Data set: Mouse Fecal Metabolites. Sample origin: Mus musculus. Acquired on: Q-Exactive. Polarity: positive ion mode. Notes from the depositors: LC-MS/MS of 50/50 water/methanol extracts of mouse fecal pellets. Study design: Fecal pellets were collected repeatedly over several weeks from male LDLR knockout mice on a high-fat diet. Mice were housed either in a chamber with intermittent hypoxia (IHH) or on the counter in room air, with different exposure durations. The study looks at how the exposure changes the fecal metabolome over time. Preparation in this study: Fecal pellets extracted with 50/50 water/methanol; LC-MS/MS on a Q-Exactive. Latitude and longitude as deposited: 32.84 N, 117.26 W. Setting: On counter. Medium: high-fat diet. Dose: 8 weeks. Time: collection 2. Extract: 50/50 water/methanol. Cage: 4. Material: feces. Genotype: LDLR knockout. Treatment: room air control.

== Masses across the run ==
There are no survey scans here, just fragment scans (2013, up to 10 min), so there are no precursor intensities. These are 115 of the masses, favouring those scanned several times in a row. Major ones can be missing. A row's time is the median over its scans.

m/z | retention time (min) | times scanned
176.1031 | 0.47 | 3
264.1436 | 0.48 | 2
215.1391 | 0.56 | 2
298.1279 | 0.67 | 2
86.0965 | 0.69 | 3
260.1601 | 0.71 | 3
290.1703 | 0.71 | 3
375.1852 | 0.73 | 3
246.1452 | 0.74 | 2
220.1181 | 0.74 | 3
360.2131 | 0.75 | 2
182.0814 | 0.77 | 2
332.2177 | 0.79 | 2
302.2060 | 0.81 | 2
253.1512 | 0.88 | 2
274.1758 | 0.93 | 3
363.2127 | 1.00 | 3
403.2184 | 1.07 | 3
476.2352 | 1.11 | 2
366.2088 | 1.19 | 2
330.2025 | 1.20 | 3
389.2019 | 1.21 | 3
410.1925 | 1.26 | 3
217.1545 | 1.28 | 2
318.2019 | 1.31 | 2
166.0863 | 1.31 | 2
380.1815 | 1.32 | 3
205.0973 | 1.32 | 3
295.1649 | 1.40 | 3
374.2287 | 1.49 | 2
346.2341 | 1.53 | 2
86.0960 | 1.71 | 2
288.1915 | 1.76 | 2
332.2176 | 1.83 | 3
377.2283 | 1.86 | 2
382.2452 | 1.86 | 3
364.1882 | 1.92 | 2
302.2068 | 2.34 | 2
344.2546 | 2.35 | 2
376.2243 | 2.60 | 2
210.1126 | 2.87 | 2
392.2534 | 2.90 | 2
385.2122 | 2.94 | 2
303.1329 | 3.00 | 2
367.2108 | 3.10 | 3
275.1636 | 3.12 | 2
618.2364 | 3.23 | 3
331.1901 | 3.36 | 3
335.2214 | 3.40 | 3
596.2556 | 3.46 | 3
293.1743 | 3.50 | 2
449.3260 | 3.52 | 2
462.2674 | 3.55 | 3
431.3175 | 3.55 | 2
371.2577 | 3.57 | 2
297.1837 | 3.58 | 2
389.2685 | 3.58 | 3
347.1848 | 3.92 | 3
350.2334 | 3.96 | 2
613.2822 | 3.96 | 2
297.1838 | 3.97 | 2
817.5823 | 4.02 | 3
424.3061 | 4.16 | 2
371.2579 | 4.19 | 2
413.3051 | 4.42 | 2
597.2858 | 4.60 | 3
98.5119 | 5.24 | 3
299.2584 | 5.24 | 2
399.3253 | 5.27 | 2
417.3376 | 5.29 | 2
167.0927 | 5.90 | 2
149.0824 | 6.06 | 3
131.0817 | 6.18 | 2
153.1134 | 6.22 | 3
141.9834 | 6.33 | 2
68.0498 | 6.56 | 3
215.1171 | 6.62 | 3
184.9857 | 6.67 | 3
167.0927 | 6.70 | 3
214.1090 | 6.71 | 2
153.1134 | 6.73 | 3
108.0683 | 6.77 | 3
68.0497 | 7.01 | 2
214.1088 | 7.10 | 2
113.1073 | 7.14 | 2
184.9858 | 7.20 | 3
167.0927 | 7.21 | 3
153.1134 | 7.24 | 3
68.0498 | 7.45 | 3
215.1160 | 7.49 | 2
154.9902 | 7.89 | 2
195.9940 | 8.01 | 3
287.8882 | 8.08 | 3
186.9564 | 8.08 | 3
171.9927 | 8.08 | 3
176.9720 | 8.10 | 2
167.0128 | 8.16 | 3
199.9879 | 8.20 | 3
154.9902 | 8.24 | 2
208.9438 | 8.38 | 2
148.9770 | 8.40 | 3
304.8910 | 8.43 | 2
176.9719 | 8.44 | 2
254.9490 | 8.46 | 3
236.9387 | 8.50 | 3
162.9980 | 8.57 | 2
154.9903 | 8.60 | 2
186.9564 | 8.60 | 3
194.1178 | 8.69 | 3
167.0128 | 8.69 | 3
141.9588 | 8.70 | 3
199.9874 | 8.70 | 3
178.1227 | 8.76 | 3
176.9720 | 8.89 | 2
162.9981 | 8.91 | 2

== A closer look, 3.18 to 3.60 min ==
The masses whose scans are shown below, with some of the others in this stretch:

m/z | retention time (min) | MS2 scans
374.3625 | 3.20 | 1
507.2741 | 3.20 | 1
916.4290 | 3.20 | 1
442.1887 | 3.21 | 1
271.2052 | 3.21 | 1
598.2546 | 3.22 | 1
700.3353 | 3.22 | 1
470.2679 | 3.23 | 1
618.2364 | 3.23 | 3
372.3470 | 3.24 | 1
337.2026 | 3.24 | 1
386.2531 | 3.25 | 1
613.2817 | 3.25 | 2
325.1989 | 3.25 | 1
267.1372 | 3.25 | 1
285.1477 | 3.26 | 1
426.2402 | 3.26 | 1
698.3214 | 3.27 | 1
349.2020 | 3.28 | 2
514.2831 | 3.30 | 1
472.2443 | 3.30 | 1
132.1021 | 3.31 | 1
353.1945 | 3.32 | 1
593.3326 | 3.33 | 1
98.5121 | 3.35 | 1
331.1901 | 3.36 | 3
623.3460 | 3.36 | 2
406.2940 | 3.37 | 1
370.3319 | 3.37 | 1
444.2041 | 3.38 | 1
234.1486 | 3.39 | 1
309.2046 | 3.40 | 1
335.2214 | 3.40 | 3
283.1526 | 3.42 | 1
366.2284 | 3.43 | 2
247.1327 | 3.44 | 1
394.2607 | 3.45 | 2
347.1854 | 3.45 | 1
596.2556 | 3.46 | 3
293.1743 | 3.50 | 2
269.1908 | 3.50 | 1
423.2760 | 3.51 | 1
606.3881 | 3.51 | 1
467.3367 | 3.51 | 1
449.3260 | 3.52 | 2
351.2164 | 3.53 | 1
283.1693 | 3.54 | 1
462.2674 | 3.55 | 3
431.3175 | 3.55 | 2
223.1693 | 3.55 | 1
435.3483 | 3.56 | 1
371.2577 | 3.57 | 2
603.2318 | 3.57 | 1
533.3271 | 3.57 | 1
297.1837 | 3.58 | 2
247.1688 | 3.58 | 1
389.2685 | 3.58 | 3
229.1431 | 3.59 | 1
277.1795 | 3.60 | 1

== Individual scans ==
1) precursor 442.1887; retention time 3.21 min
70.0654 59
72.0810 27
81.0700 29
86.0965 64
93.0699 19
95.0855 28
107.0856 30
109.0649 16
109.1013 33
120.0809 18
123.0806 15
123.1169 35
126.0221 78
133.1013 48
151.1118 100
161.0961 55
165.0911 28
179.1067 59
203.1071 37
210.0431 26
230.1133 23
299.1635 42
Fragments with one fitting formula: 133.1013 C10H13+, 123.1169 C9H15+, 120.0809 C8H10N+, 109.1013 C8H13+, 107.0856 C8H11+, 95.0855 C7H11+, 93.0699 C7H9+, 86.0965 C5H12N+, 81.0700 C6H9+, 72.0810 C4H10N+, 70.0654 C4H8N+. Often a marker: 120.0809 (phenylalanine immonium), 86.0965 (leucine or isoleucine immonium), 70.0654 (proline immonium); isomers are possible. Candidate ion formulas, none certain: C21H32NO7S+, score 0.44.

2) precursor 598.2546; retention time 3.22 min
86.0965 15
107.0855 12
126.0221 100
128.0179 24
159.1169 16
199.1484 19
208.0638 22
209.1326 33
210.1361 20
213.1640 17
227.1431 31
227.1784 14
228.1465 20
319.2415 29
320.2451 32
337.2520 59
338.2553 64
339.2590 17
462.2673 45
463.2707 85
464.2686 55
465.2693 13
Fragments with one fitting formula: 159.1169 C12H15+, 107.0855 C8H11+, 86.0965 C5H12N+.

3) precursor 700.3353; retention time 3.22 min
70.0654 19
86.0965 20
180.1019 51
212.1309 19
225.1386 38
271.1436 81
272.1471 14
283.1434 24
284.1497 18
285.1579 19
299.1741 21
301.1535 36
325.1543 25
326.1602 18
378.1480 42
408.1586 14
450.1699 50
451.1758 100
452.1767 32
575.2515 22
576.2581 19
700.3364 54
Fragments with one fitting formula: 86.0965 C5H12N+, 70.0654 C4H8N+. Often a marker: 86.0965 (leucine or isoleucine immonium), 70.0654 (proline immonium); isomers are possible.

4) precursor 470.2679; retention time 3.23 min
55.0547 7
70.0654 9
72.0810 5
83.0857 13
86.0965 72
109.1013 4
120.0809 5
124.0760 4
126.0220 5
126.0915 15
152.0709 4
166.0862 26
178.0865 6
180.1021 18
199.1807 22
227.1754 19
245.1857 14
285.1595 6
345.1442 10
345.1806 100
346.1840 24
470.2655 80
Fragments with one fitting formula: 86.0965 C5H12N+, 83.0857 C6H11+, 70.0654 C4H8N+, 55.0547 C4H7+. Often a marker: 86.0965 (leucine or isoleucine immonium); isomers are possible.

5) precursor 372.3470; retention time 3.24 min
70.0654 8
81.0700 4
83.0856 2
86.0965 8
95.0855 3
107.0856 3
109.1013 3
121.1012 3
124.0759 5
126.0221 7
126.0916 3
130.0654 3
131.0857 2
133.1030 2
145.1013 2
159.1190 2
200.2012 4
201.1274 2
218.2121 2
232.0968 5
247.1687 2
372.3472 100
Ion formula probably C22H46NO3+.
Peak formulas, by exact mass: 372.3472 = C22H46NO3+ precursor | 218.2121 = C12H28NO2+ | 200.2012 = C12H26NO+ | 145.1013 = C11H13+ | 131.0857 = C10H11+ | 126.0916 = C7H12NO+ | 124.0759 = C7H10NO+ | 121.1012 = C9H13+ | 109.1013 = C8H13+ | 107.0856 = C8H11+ | 95.0855 = C7H11+ | 86.0965 = C5H12N+ | 83.0856 = C6H11+ | 81.0700 = C6H9+ | 70.0654 = C4H8N+

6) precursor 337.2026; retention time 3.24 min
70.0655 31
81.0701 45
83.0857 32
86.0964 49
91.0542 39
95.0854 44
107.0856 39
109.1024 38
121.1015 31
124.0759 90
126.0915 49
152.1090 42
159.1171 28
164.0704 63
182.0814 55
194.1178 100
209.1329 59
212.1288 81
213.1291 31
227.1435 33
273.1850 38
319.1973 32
Fragments with one fitting formula: 159.1171 C12H15+, 121.1015 C9H13+, 107.0856 C8H11+, 95.0854 C7H11+, 91.0542 C7H7+, 86.0964 C5H12N+, 83.0857 C6H11+, 81.0701 C6H9+, 70.0655 C4H8N+. Often a marker: 91.0542 (benzyl or tropylium), 86.0964 (leucine or isoleucine immonium), 70.0655 (proline immonium); isomers are possible.

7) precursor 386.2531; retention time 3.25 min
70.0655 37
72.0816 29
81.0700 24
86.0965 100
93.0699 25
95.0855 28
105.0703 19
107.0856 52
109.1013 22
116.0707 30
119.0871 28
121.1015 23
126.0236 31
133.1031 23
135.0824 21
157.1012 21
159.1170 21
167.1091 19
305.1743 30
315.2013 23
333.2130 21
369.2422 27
Composition C20H36NO6+; not identified further. Class: Prenol lipids. This scan alone may not settle the call.
Peak formulas, by exact mass: 305.1743 = C18H25O4+ | 159.1170 = C12H15+ | 157.1012 = C12H13+ | 121.1015 = C9H13+ | 109.1013 = C8H13+ | 107.0856 = C8H11+ | 105.0703 = C8H9+ | 95.0855 = C7H11+ | 93.0699 = C7H9+ | 81.0700 = C6H9+

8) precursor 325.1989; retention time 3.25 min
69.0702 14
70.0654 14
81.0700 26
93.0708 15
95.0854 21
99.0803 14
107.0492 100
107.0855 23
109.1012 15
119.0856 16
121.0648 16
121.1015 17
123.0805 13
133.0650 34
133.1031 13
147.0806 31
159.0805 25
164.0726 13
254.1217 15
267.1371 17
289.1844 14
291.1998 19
Fragments with one fitting formula: 121.1015 C9H13+, 119.0856 C9H11+, 109.1012 C8H13+, 107.0855 C8H11+, 95.0854 C7H11+, 93.0708 C7H9+, 81.0700 C6H9+, 70.0654 C4H8N+, 69.0702 C5H9+.

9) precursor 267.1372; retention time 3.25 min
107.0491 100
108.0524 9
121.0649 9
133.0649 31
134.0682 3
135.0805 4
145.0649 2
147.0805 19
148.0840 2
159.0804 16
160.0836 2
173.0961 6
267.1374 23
Ion C18H19O2+, likely [M+H]+ of C18H18O2; structure open.
Peak formulas, by exact mass: 267.1374 = C18H19O2+ precursor | 173.0961 = C12H13O+ (C6H6O lost) | 159.0804 = C11H11O+ | 147.0805 = C10H11O+ | 133.0649 = C9H9O+ | 121.0649 = C8H9O+ | 107.0491 = C7H7O+
Candidates for C18H18O2 [M+H]+, with the chance of each: 4b,5,6,10b,11,12-hexahydrochrysene-2,8-diol, Oc1ccc2c(c1)CCC1c3ccc(O)cc3CCC21 8% | Oc1ccc2c(c1)CCC1(C2)Cc2ccc(O)cc2C1 5% | Oc1ccc2c(c1)CC1(CC2)Cc2ccc(O)cc2C1 4% | something else 83%

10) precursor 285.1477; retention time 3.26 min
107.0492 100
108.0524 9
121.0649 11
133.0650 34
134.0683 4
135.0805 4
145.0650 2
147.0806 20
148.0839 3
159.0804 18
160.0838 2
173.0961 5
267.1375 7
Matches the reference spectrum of Enterodiol. Formula C18H22O4, ion [M+H-H2O]+, structure OCC(Cc1cccc(O)c1)C(CO)Cc1cccc(O)c1. Belongs to Lignans, neolignans and related compounds / Dibenzylbutane lignans.
Peak formulas, by exact mass: 267.1375 = C18H19O2+ (H2O lost) | 173.0961 = C12H13O+ | 159.0804 = C11H11O+ | 147.0806 = C10H11O+ | 145.0650 = C10H9O+ | 135.0805 = C9H11O+ | 133.0650 = C9H9O+ | 121.0649 = C8H9O+ | 107.0492 = C7H7O+

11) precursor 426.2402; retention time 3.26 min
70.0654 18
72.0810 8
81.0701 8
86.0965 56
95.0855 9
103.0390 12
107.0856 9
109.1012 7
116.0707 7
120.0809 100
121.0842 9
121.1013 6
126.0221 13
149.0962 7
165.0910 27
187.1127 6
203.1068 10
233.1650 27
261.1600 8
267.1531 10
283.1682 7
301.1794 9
Ion C24H32N3O4+, likely [M+H]+ of C24H31N3O4; structure open.
Peak formulas, by exact mass: 301.1794 = C19H25O3+ | 261.1600 = C15H21N2O2+ | 233.1650 = C14H21N2O+ | 203.1068 = C13H15O2+ | 187.1127 = C13H15O+ | 165.0910 = C10H13O2+ | 149.0962 = C10H13O+ | 121.1013 = C9H13+ | 120.0809 = C8H10N+ | 116.0707 = C5H10NO2+ | 109.1012 = C8H13+ | 107.0856 = C8H11+ | 103.0390 = C4H7O3+ | 95.0855 = C7H11+ | 86.0965 = C5H12N+ | 81.0701 = C6H9+ | 72.0810 = C4H10N+ | 70.0654 = C4H8N+

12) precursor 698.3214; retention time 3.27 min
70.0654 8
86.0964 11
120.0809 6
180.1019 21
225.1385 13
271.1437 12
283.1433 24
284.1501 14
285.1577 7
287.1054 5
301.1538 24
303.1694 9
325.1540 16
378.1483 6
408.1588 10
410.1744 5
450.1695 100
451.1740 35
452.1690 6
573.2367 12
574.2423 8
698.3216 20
Ion C35H48N5O8S+, likely [M+H]+ of C35H47N5O8S; structure open. Class: Tetrapyrroles and derivatives.
Peak formulas, by exact mass: 698.3216 = C35H48N5O8S+ precursor | 574.2423 = C33H36NO8+ | 573.2367 = C28H37N4O7S+ | 452.1690 = C25H26NO7+ | 450.1695 = C21H28N3O6S+ | 408.1588 = C19H26N3O5S+ | 303.1694 = C17H23N2O3+ | 180.1019 = C10H14NO2+ | 120.0809 = C8H10N+ | 86.0964 = C5H12N+ | 70.0654 = C4H8N+

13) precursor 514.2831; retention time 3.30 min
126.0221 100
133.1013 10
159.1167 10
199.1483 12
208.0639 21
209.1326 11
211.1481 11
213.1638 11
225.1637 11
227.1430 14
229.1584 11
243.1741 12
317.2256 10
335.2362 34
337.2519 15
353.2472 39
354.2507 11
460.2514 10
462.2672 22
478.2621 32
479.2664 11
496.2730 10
Tentatively 7-oxo-taurodeoxycholate, CC(CCC(=O)NCCS(=O)(=O)O)C1CCC2C3C(=O)CC4CC(O)CCC4(C)C3CC(O)C12C (C26H43NO7S, [M+H]+). Class: Steroids and steroid derivatives.
Peak formulas, by exact mass: 496.2730 = C26H42NO6S+ (H2O lost) | 478.2621 = C26H40NO5S+ (2 H2O lost) | 460.2514 = C26H38NO4S+ (3 H2O lost) | 353.2472 = C24H33O2+ | 337.2519 = C24H33O+ | 335.2362 = C24H31O+ | 317.2256 = C24H29+ | 243.1741 = C17H23O+ | 229.1584 = C16H21O+ | 227.1430 = C16H19O+ | 225.1637 = C17H21+ | 213.1638 = C16H21+ | 211.1481 = C16H19+ | 209.1326 = C16H17+ | 208.0639 = C7H14NO4S+ | 199.1483 = C15H19+ | 159.1167 = C12H15+ | 133.1013 = C10H13+ | 126.0221 = C2H8NO3S+
Candidates for C26H43NO7S [M+H]+, with the chance of each: 7-oxo-taurodeoxycholate, CC(CCC(=O)NCCS(=O)(=O)O)C1CCC2C3C(=O)CC4CC(O)CCC4(C)C3CC(O)C12C 51% | something else 49%

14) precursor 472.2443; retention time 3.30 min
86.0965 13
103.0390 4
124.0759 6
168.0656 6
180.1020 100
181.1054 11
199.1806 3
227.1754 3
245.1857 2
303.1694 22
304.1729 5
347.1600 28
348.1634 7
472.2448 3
Fragments with one fitting formula: 86.0965 C5H12N+. Candidate ion formulas, none certain: C25H34N3O6+, score 0.18.

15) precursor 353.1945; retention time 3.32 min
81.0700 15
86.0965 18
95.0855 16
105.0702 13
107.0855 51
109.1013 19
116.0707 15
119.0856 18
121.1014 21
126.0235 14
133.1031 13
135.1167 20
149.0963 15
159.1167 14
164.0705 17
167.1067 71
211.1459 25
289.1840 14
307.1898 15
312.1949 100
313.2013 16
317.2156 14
Neutral losses: CH2O2 to 307.1898. Fragments with one fitting formula: 159.1167 C12H15+, 135.1167 C10H15+, 121.1014 C9H13+, 119.0856 C9H11+, 116.0707 C5H10NO2+, 109.1013 C8H13+, 107.0855 C8H11+, 105.0702 C8H9+, 95.0855 C7H11+, 86.0965 C5H12N+, 81.0700 C6H9+. Often a marker: 86.0965 (leucine or isoleucine immonium); isomers are possible.

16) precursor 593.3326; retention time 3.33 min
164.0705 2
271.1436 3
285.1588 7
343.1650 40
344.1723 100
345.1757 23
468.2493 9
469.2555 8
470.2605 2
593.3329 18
Ion C33H45N4O6+, likely [M+H]+ of C33H44N4O6; structure open. Class: Tetrapyrroles and derivatives.
Peak formulas, by exact mass: 593.3329 = C33H45N4O6+ precursor | 468.2493 = C26H34N3O5+ | 344.1723 = C19H24N2O4+• | 343.1650 = C19H23N2O4+ | 285.1588 = C17H21N2O2+
Candidates for C33H44N4O6 [M+H]+, with the chance of each: CCC1=C(C)C(Cc2[nH]c(C=C3N=C(CC4NC(=O)C(C)C4CC)C(C)=C3CCC(=O)O)c(CCC(=O)O)c2C)NC1=O (in silico) 16% | something else 84%

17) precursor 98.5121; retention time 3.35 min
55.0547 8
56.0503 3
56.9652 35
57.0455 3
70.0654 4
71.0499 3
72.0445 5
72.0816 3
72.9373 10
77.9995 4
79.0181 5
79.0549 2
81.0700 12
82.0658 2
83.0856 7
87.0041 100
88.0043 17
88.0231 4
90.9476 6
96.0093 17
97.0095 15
No confident match or formula.

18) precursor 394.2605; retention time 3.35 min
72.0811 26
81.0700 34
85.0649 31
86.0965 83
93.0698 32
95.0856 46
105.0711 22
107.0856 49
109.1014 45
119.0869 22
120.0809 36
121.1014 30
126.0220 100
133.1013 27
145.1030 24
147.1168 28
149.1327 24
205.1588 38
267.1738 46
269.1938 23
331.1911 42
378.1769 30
Ion formula probably C22H36NO5+. This scan alone may not settle the call.
Peak formulas, by exact mass: 331.1911 = C20H27O4+ | 267.1738 = C19H23O+ | 205.1588 = C14H21O+ | 149.1327 = C11H17+ | 147.1168 = C11H15+ | 133.1013 = C10H13+ | 121.1014 = C9H13+ | 109.1014 = C8H13+ | 107.0856 = C8H11+ | 95.0856 = C7H11+ | 93.0698 = C7H9+ | 85.0649 = C5H9O+ | 81.0700 = C6H9+

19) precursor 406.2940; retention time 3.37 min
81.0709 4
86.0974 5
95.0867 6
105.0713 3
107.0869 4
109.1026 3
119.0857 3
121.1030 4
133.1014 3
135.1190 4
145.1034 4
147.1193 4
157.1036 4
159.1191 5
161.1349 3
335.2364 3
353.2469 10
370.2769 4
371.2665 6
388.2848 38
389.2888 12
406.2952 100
Composition C24H40NO4+; not identified further. Class: Steroids and steroid derivatives. This scan alone may not settle the call.
Peak formulas, by exact mass: 406.2952 = C24H40NO4+ precursor | 388.2848 = C24H38NO3+ (H2O lost) | 353.2469 = C24H33O2+ (2 H2O + NH3 lost) | 335.2364 = C24H31O+ | 133.1014 = C10H13+ | 119.0857 = C9H11+ | 86.0974 = C5H12N+ | 81.0709 = C6H9+

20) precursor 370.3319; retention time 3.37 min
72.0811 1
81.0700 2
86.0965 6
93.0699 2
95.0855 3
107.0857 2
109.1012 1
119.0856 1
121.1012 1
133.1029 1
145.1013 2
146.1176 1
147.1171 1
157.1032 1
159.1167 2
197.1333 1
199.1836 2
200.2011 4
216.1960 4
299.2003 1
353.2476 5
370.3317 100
Ion formula probably C22H44NO3+.
Peak formulas, by exact mass: 370.3317 = C22H44NO3+ precursor | 216.1960 = C12H26NO2+ | 200.2011 = C12H26NO+ | 159.1167 = C12H15+ | 147.1171 = C11H15+ | 146.1176 = C7H16NO2+ | 145.1013 = C11H13+ | 121.1012 = C9H13+ | 119.0856 = C9H11+ | 109.1012 = C8H13+ | 107.0857 = C8H11+ | 95.0855 = C7H11+ | 93.0699 = C7H9+ | 86.0965 = C5H12N+ | 81.0700 = C6H9+ | 72.0811 = C4H10N+

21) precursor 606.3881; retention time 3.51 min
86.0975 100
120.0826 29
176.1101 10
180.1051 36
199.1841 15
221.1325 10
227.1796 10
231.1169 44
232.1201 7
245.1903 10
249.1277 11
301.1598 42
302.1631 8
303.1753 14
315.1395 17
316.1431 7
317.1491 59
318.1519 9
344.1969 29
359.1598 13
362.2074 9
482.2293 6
Ion C31H52N5O7+, likely [M+H]+ of C31H51N5O7; structure open.
Peak formulas, by exact mass: 362.2074 = C19H28N3O4+ | 359.1598 = C19H23N2O5+ | 344.1969 = C19H26N3O3+ | 317.1491 = C17H21N2O4+ | 315.1395 = C22H19O2+ | 303.1753 = C22H23O+ | 301.1598 = C22H21O+ | 249.1277 = C18H17O+ | 245.1903 = C17H25O+ | 231.1169 = C18H15+ | 227.1796 = C17H23+ | 221.1325 = C17H17+ | 86.0975 = C5H12N+

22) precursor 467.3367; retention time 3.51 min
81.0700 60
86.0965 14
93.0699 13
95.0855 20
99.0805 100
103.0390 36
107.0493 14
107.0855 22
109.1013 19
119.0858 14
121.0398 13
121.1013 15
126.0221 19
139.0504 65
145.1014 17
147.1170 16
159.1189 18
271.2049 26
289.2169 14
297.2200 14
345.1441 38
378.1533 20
Fragments with one fitting formula: 147.1170 C11H15+, 145.1014 C11H13+, 121.1013 C9H13+, 119.0858 C9H11+, 109.1013 C8H13+, 107.0855 C8H11+, 103.0390 C4H7O3+, 95.0855 C7H11+, 93.0699 C7H9+, 86.0965 C5H12N+, 81.0700 C6H9+.

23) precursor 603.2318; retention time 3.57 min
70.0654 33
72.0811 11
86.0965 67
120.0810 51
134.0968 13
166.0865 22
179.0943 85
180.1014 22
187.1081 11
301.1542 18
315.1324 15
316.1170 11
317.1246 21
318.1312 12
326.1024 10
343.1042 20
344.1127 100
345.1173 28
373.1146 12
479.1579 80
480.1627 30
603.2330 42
Fragments with one fitting formula: 134.0968 C9H12N+, 120.0810 C8H10N+, 86.0965 C5H12N+, 72.0811 C4H10N+, 70.0654 C4H8N+. Often a marker: 120.0810 (phenylalanine immonium), 86.0965 (leucine or isoleucine immonium), 70.0654 (proline immonium); isomers are possible.

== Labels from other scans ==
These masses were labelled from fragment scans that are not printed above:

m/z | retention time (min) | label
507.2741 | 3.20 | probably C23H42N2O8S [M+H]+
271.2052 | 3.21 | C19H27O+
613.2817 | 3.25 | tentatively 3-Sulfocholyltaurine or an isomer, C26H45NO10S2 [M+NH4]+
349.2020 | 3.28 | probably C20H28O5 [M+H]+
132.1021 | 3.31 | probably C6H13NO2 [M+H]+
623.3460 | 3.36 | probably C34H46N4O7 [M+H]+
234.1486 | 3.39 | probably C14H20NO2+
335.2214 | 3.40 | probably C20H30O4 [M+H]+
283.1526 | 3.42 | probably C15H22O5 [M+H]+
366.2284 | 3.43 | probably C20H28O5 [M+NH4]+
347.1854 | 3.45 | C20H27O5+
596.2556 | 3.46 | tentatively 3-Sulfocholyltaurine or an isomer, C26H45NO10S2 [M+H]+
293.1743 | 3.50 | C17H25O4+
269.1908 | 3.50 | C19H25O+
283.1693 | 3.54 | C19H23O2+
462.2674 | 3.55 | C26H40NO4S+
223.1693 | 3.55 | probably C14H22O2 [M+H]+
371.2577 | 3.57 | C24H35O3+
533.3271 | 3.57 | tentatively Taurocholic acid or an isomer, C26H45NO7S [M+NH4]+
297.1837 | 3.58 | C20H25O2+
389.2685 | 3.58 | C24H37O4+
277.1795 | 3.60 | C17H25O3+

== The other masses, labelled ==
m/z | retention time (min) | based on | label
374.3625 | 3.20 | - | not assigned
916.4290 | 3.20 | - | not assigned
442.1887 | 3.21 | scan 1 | not assigned
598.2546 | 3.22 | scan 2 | not assigned
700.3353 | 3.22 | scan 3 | not assigned
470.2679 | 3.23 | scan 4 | not assigned
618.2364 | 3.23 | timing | probably [M+Na]+ of the molecule that gives 613.2817 (tentatively 3-Sulfocholyltaurine or an isomer)
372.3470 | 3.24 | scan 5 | tentatively C22H46NO3+
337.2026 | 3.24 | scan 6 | not assigned
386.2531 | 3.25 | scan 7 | probably C20H36NO6+
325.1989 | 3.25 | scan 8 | not assigned
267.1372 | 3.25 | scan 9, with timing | probably [M+H-2H2O]+ of the molecule that gives 285.1477 (putatively Enterodiol)
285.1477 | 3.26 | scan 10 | putatively Enterodiol, C18H22O4 [M+H-H2O]+
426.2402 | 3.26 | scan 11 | probably C24H31N3O4 [M+H]+
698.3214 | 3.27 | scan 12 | probably C35H47N5O8S [M+H]+
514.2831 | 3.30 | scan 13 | tentatively 7-oxo-taurodeoxycholate, C26H43NO7S [M+H]+
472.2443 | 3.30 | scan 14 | not assigned
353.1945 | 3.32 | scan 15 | not assigned
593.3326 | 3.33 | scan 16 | probably C33H44N4O6 [M+H]+
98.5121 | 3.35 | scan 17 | not assigned
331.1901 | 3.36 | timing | probably [M+H-H2O]+ of the molecule that gives 349.2020 (C20H28O5)
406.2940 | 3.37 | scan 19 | probably C24H40NO4+
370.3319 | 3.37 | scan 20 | tentatively C22H44NO3+
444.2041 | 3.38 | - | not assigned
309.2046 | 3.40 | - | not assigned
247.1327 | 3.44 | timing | probably [M+H-2H2O]+ of the molecule that gives 283.1526 (C15H22O5)
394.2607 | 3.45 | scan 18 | tentatively C22H36NO5+
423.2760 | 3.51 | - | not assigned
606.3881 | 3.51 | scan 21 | probably C31H51N5O7 [M+H]+
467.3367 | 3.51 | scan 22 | not assigned
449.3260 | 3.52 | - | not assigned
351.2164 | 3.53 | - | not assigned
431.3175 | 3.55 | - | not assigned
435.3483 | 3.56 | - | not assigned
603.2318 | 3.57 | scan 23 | not assigned
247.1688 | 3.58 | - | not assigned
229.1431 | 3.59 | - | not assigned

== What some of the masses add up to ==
- At 3.25 min, 2 masses probably come from one molecule, tentatively 3-Sulfocholyltaurine or an isomer (C26H45NO10S2): 613.2817 [M+NH4]+ and 618.2364 [M+Na]+.
- At 3.26 min, 2 masses probably come from one molecule, putatively Enterodiol (C18H22O4): 285.1477 [M+H-H2O]+ and 267.1372 [M+H-2H2O]+.
- At 3.28 min, 2 masses probably come from one molecule, C20H28O5: 349.2020 [M+H]+ and 331.1901 [M+H-H2O]+.
- At 3.42 min, 2 masses probably come from one molecule, C15H22O5: 283.1526 [M+H]+ and 247.1327 [M+H-2H2O]+.